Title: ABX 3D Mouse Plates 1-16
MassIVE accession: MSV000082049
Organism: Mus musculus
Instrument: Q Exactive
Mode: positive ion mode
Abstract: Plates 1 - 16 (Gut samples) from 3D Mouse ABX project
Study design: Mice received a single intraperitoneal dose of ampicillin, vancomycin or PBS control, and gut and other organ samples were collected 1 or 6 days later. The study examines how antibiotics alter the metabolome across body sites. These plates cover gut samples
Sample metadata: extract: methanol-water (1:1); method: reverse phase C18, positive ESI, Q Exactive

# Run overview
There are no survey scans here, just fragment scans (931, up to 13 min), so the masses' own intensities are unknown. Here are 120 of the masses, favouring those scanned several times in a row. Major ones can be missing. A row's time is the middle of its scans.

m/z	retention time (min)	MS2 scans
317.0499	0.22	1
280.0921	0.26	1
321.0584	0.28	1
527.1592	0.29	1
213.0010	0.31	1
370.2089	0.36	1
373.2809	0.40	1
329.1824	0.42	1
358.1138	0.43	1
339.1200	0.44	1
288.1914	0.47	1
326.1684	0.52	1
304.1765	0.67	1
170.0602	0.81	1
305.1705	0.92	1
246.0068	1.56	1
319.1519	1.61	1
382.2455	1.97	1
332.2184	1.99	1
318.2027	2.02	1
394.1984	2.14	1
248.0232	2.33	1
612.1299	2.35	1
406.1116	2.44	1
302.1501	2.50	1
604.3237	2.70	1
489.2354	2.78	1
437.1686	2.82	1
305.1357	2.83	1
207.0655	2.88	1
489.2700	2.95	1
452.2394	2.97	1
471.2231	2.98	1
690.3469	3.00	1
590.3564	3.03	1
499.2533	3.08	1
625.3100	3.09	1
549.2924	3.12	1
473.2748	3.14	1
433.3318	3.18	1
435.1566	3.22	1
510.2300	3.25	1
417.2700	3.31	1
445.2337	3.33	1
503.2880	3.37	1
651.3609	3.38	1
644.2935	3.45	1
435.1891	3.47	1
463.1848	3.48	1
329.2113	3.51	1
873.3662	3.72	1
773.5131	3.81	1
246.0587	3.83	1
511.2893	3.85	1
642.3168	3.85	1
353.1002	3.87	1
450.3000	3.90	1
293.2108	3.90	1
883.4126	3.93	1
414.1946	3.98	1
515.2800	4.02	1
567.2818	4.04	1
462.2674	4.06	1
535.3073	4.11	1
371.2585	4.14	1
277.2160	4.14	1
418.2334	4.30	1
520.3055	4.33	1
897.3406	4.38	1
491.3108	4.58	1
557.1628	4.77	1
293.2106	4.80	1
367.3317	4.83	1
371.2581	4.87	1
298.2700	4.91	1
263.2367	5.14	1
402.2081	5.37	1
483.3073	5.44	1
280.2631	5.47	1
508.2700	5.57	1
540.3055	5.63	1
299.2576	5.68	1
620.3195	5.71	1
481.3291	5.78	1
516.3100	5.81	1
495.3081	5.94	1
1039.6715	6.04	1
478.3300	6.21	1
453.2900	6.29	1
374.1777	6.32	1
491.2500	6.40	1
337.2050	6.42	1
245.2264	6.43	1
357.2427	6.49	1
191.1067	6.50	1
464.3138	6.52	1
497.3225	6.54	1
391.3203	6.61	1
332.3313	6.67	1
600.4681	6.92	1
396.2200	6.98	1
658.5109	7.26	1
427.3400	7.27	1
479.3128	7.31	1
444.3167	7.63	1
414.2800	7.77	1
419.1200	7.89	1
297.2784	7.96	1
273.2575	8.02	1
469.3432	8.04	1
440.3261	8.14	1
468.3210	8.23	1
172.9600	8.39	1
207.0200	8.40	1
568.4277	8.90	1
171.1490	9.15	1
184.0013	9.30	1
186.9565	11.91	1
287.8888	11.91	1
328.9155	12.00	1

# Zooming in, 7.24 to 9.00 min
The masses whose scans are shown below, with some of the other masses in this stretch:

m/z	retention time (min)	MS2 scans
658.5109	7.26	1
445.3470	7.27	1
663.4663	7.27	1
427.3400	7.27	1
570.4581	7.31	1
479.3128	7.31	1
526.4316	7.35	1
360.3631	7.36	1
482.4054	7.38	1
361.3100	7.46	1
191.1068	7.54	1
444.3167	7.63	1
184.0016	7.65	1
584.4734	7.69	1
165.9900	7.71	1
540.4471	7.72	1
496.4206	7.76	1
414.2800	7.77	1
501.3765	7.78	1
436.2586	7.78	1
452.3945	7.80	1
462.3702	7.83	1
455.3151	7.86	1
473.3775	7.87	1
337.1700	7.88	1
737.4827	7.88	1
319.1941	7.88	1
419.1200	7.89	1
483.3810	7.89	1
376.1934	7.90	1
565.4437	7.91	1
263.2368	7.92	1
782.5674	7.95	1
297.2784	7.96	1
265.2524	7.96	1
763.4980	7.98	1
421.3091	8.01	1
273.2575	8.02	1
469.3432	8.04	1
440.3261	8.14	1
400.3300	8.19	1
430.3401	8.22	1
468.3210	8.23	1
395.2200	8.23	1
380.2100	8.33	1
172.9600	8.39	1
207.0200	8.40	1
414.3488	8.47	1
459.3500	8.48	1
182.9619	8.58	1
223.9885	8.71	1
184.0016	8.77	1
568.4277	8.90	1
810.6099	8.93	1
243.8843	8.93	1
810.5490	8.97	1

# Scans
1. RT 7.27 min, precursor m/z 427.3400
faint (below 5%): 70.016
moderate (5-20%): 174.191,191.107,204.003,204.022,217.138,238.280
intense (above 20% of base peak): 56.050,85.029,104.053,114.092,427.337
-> Fragments with one fitting formula: 114.092 C6H12NO+, 85.029 C4H5O2+, 56.050 C3H6N+. No formula scored well. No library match.

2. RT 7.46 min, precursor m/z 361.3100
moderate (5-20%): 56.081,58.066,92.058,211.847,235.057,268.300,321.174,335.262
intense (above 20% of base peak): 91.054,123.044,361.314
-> Best ion formula, uncertain: C24H41O2+.
Peak assignments:
- 361.314 C24H41O2+ (precursor)
- 123.044 C7H7O2+
- 91.054 C7H7+
Chance of each structure for C24H40O2 [M+H]+:
- heptadecyl benzoate, CCCCCCCCCCCCCCCCCOC(=O)c1ccccc1 (0.11)
- none of these (0.89)

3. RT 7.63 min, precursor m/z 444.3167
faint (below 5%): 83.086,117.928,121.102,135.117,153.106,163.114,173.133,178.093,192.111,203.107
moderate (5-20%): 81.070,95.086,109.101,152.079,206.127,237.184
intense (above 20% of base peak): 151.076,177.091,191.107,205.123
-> Fragments with one fitting formula: 109.101 C8H13+, 95.086 C7H11+, 81.070 C6H9+. No formula scored well. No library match.

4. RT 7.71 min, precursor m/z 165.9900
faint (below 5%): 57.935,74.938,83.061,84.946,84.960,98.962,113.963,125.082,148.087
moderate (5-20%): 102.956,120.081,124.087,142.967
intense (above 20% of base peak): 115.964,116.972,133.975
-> Likely inorganic or metal-containing ion.

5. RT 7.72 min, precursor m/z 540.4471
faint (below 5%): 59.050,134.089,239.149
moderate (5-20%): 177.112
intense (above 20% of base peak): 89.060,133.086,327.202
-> Tentatively CCCCCCCCCCCCCCOCCOCCOCCOCCOCCOCCOCCO or a related isomer (C28H58O8, [M+NH4]+). Class: Organooxygen compounds.
Peak assignments:
- 327.202 C14H31O8+

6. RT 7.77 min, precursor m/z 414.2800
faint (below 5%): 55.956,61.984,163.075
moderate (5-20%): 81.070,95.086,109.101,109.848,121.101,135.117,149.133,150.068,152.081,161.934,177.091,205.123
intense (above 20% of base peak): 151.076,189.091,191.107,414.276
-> Fragments with one fitting formula: 149.133 C11H17+, 135.117 C10H15+, 121.101 C9H13+, 109.101 C8H13+, 95.086 C7H11+, 81.070 C6H9+. No formula scored well. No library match.

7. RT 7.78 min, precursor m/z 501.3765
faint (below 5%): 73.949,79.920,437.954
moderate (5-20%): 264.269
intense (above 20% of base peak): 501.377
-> Best ion formula, uncertain: C26H54NaO7+. Another ion of the same compound would help confirm this.

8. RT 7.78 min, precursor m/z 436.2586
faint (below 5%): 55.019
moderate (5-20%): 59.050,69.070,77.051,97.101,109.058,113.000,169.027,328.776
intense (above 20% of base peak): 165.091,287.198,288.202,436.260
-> Fragments with one fitting formula: 97.101 C7H13+, 69.070 C5H9+, 59.050 C3H7O+. No formula scored well. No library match.

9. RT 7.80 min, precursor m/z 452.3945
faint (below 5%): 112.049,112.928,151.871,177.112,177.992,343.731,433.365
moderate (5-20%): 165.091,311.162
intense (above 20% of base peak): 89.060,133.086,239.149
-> Likely CCCCCCCCCCCCCCOCCOCCOCCOCCOCCO or a close isomer (C24H50O6, [M+NH4]+). Class: Organooxygen compounds.
Peak assignments:
- 239.149 C10H23O6+
- 165.091 C10H13O2+

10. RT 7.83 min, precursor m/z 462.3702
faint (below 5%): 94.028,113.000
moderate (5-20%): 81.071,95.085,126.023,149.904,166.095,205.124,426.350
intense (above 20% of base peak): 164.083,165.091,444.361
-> Mass differences fit H2O to 444.361. Formula candidates: C25H53NO4P+, score 0.82. Top candidate: [M+H]+ of C25H52NO4P. If C25H53NO4P+: peaks explained: 444.361 C25H51NO3P+, 113.000 CH6O4P+, 95.085 C7H11+, 81.071 C6H9+. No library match.

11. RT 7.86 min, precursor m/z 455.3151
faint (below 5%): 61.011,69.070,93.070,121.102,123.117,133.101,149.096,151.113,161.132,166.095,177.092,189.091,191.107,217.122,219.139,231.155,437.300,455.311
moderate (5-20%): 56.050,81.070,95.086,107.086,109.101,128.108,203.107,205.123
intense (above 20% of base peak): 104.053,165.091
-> Tentatively 13'-carboxy-alpha-tocotrienol, CC(=CCCC(C)=CCCC1(C)CCc2c(C)c(O)c(C)c(C)c2O1)CCC=C(C)C(=O)O or a related isomer (C29H42O4, [M+H]+). Class: Prenol lipids.
Peak assignments:
- 455.311 C29H43O4+ (precursor)
- 205.123 C13H17O2+
- 203.107 C13H15O2+
- 165.091 C10H13O2+
- 109.101 C8H13+
- 107.086 C8H11+
- 95.086 C7H11+
- 81.070 C6H9+
Chance of each structure for C29H42O4 [M+H]+:
- 13'-carboxy-alpha-tocotrienol, CC(=CCCC(C)=CCCC1(C)CCc2c(C)c(O)c(C)c(C)c2O1)CCC=C(C)C(=O)O (0.36)
- CC(=CCCC1(C)CCc2cc(O)c(C)c(C)c2O1)CCC=C(C)CC(C)C=C(C)C(=O)O (0.07)
- none of these (0.57)

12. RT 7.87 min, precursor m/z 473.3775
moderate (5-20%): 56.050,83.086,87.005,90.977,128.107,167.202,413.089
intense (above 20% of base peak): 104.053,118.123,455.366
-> Formula candidates: C26H53N2O3S+, score 0.69. Top candidate: [M+H]+ of C26H52N2O3S. If C26H53N2O3S+: fragments: 455.366 C26H51N2O2S+, 128.107 C7H14NO+, 118.123 C6H16NO+, 104.053 C4H10NS+, 83.086 C6H11+, 56.050 C3H6N+. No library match.

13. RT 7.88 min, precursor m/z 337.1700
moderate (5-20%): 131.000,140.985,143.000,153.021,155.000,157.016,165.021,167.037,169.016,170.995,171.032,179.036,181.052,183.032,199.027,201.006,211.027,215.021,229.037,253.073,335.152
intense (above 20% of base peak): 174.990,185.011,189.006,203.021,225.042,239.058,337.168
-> Likely nickel adduct ion: NiC15H35O2S+.

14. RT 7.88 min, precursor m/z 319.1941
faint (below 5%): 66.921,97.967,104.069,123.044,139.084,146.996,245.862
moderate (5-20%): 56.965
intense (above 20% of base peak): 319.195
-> Likely calcium adduct ion: CaC18H31O2+. This scan alone may not settle the call.

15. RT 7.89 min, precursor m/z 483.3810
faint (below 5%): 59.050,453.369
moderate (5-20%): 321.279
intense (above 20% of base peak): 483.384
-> Best ion formula, uncertain: C30H52NaO3+. This scan alone may not settle the call.
Peak assignments:
- 483.384 C30H52NaO3+ (precursor)
- 453.369 C29H50NaO2+
- 321.279 C21H37O2+
- 59.050 C3H7O+
Chance of each structure for C30H52O3 [M+Na]+:
- Protopanaxadiol, CC(C)=CCCC(C)(O)C1CCC2(C)C1C(O)CC1C3(C)CCC(O)C(C)(C)C3CCC12C (0.21)
- none of these (0.79)

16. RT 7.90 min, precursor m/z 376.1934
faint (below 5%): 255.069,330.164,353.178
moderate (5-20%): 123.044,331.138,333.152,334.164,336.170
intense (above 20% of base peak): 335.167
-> Fragments with one fitting formula: 123.044 C7H7O2+. Formula candidates: C21H30NO3S+, score 0.33. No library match.

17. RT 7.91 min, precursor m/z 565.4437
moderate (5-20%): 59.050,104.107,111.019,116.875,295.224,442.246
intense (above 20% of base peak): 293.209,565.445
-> Best ion formula, uncertain: C32H62NaO6+. This scan alone may not settle the call.
Peak assignments:
- 565.445 C32H62NaO6+ (precursor)
- 295.224 C16H32NaO3+
- 293.209 C16H30NaO3+
- 59.050 C3H7O+
Chance of each structure for C32H62O6 [M+Na]+:
- ditetradecyl (2R,3R)-2,3-dihydroxybutanedioate, CCCCCCCCCCCCCCOC(=O)C(O)C(O)C(=O)OCCCCCCCCCCCCCC (0.27)
- none of these (0.73)

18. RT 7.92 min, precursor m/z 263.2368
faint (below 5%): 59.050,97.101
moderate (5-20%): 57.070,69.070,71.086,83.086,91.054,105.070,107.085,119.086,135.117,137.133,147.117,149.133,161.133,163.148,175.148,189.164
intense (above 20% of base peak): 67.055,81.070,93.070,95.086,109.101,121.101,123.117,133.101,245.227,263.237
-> Ion formula C18H31O+; adduct and structure open. Class: Fatty Acyls.
Peak assignments:
- 263.237 C18H31O+ (precursor)
- 245.227 C18H29+
- 189.164 C14H21+
- 175.148 C13H19+
- 163.148 C12H19+
- 161.133 C12H17+
- 149.133 C11H17+
- 147.117 C11H15+
- 137.133 C10H17+
- 135.117 C10H15+
- 133.101 C10H13+
- 123.117 C9H15+
- 121.101 C9H13+
- 119.086 C9H11+
- 109.101 C8H13+
- 107.085 C8H11+
- 105.070 C8H9+
- 97.101 C7H13+
- 95.086 C7H11+
- 93.070 C7H9+
- 91.054 C7H7+
- 83.086 C6H11+
- 81.070 C6H9+
- 71.086 C5H11+
- 69.070 C5H9+
- 67.055 C5H7+
- 59.050 C3H7O+
- 57.070 C4H9+

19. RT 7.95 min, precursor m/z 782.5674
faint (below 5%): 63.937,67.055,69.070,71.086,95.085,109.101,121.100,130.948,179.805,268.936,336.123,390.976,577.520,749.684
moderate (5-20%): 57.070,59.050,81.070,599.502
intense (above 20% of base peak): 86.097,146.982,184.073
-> Likely formula C42H82NO8P ([M+Na]+, ion C42H82NNaO8P+). Class: Glycerophospholipids.
Peak assignments:
- 146.982 C2H5NaO4P+
- 95.085 C7H11+
- 86.097 C5H12N+
- 81.070 C6H9+
- 59.050 C3H7O+
- 57.070 C4H9+

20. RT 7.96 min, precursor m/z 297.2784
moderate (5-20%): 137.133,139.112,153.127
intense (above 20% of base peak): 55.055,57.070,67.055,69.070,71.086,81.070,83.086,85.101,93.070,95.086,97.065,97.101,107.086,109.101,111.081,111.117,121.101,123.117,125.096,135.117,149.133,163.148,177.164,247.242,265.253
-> Tentatively the lipid FA 18:1 methyl ester (C19H36O2, [M+H]+).
Peak assignments:
- 265.253 C18H33O+
- 247.242 C18H31+
- 163.148 C12H19+
- 153.127 C10H17O+
- 149.133 C11H17+
- 139.112 C9H15O+
- 137.133 C10H17+
- 135.117 C10H15+
- 125.096 C8H13O+
- 123.117 C9H15+
- 121.101 C9H13+
- 111.117 C8H15+
- 111.081 C7H11O+
- 109.101 C8H13+
- 107.086 C8H11+
- 97.101 C7H13+
- 97.065 C6H9O+
- 95.086 C7H11+
- 93.070 C7H9+
- 85.101 C6H13+
- 83.086 C6H11+
- 81.070 C6H9+
- 71.086 C5H11+
- 69.070 C5H9+
- 67.055 C5H7+
- 57.070 C4H9+
- 55.055 C4H7+

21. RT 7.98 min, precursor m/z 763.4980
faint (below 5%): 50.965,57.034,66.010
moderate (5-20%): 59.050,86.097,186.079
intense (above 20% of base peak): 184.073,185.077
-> Fragments with one fitting formula: 86.097 C5H12N+, 59.050 C3H7O+. No formula scored well. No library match.

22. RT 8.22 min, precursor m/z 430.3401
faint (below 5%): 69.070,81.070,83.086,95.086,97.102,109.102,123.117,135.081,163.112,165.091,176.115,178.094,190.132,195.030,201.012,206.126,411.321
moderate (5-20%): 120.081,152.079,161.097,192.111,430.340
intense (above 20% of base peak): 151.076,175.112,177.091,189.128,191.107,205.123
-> Best ion formula, uncertain: C28H45O3+. The selected precursor is its M+1 isotope peak.

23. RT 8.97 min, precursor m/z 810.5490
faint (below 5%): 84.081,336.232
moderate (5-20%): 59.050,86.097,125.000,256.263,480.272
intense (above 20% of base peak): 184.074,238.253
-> Tentatively the lipid PI-Cer 35:1;O3 (C41H80NO12P, [M+H]+).
Peak assignments:
- 480.272 C22H43NO8P+
- 256.263 C16H34NO+
- 238.253 C16H32N+
- 184.074 C5H15NO4P+
- 125.000 C2H6O4P+
- 86.097 C5H12N+
- 59.050 C3H7O+

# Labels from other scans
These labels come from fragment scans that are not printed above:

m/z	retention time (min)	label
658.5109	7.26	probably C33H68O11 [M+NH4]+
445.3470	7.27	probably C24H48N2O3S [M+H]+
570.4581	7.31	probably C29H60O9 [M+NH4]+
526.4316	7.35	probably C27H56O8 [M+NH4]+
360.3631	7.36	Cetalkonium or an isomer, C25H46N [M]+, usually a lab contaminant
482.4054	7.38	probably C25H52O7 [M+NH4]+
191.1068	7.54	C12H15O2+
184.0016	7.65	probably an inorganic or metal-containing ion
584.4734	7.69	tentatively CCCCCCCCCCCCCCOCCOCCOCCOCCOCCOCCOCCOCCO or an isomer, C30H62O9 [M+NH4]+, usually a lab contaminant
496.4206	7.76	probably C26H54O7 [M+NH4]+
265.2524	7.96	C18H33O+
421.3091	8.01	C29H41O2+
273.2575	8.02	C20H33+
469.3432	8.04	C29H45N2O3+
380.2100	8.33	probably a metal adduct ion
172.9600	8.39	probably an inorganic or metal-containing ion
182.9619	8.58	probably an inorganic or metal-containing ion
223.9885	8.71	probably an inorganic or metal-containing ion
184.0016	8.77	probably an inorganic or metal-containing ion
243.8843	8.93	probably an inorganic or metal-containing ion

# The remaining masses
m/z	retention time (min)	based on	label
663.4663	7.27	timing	probably [M+Na]+ of the molecule that gives 658.5109 (C33H68O11)
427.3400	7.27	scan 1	unknown
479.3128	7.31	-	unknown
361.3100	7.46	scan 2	tentatively C24H41O2+
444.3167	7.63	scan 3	unknown
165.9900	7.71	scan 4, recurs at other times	probably an inorganic or metal-containing ion (perhaps background, or a peak's tail)
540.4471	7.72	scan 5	tentatively CCCCCCCCCCCCCCOCCOCCOCCOCCOCCOCCOCCO or an isomer, C28H58O8 [M+NH4]+, usually a lab contaminant
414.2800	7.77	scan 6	unknown
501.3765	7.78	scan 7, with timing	probably [M+Na]+ of the molecule that gives 496.4206 (C26H54O7)
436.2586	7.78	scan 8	unknown
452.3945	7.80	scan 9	likely CCCCCCCCCCCCCCOCCOCCOCCOCCOCCO or an isomer, C24H50O6 [M+NH4]+, usually a lab contaminant
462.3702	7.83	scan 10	unknown
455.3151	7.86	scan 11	tentatively 13'-carboxy-alpha-tocotrienol or an isomer, C29H42O4 [M+H]+
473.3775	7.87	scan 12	unknown
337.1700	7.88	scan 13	probably a nickel adduct ion
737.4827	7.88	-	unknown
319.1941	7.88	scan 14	probably a calcium adduct ion
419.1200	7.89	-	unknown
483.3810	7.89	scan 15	tentatively C30H52NaO3+
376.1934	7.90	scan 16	unknown
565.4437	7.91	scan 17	tentatively C32H62NaO6+
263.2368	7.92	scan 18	C18H31O+
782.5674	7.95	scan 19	probably C42H82NO8P [M+Na]+
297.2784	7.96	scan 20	tentatively FA 18:1 methyl ester, C19H36O2 [M+H]+
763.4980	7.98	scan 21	unknown
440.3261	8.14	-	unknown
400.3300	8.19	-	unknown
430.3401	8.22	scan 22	perhaps an isotope peak of C28H45O3+
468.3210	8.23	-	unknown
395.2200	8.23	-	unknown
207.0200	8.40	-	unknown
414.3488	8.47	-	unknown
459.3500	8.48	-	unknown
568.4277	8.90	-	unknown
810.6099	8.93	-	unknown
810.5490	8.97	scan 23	tentatively PI-Cer 35:1;O3, C41H80NO12P [M+H]+

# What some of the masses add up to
- At 7.26 min, 2 masses probably come from one molecule, C33H68O11: 658.5109 [M+NH4]+ and 663.4663 [M+Na]+.
- At 7.76 min, 2 masses probably come from one molecule, C26H54O7: 496.4206 [M+NH4]+ and 501.3765 [M+Na]+.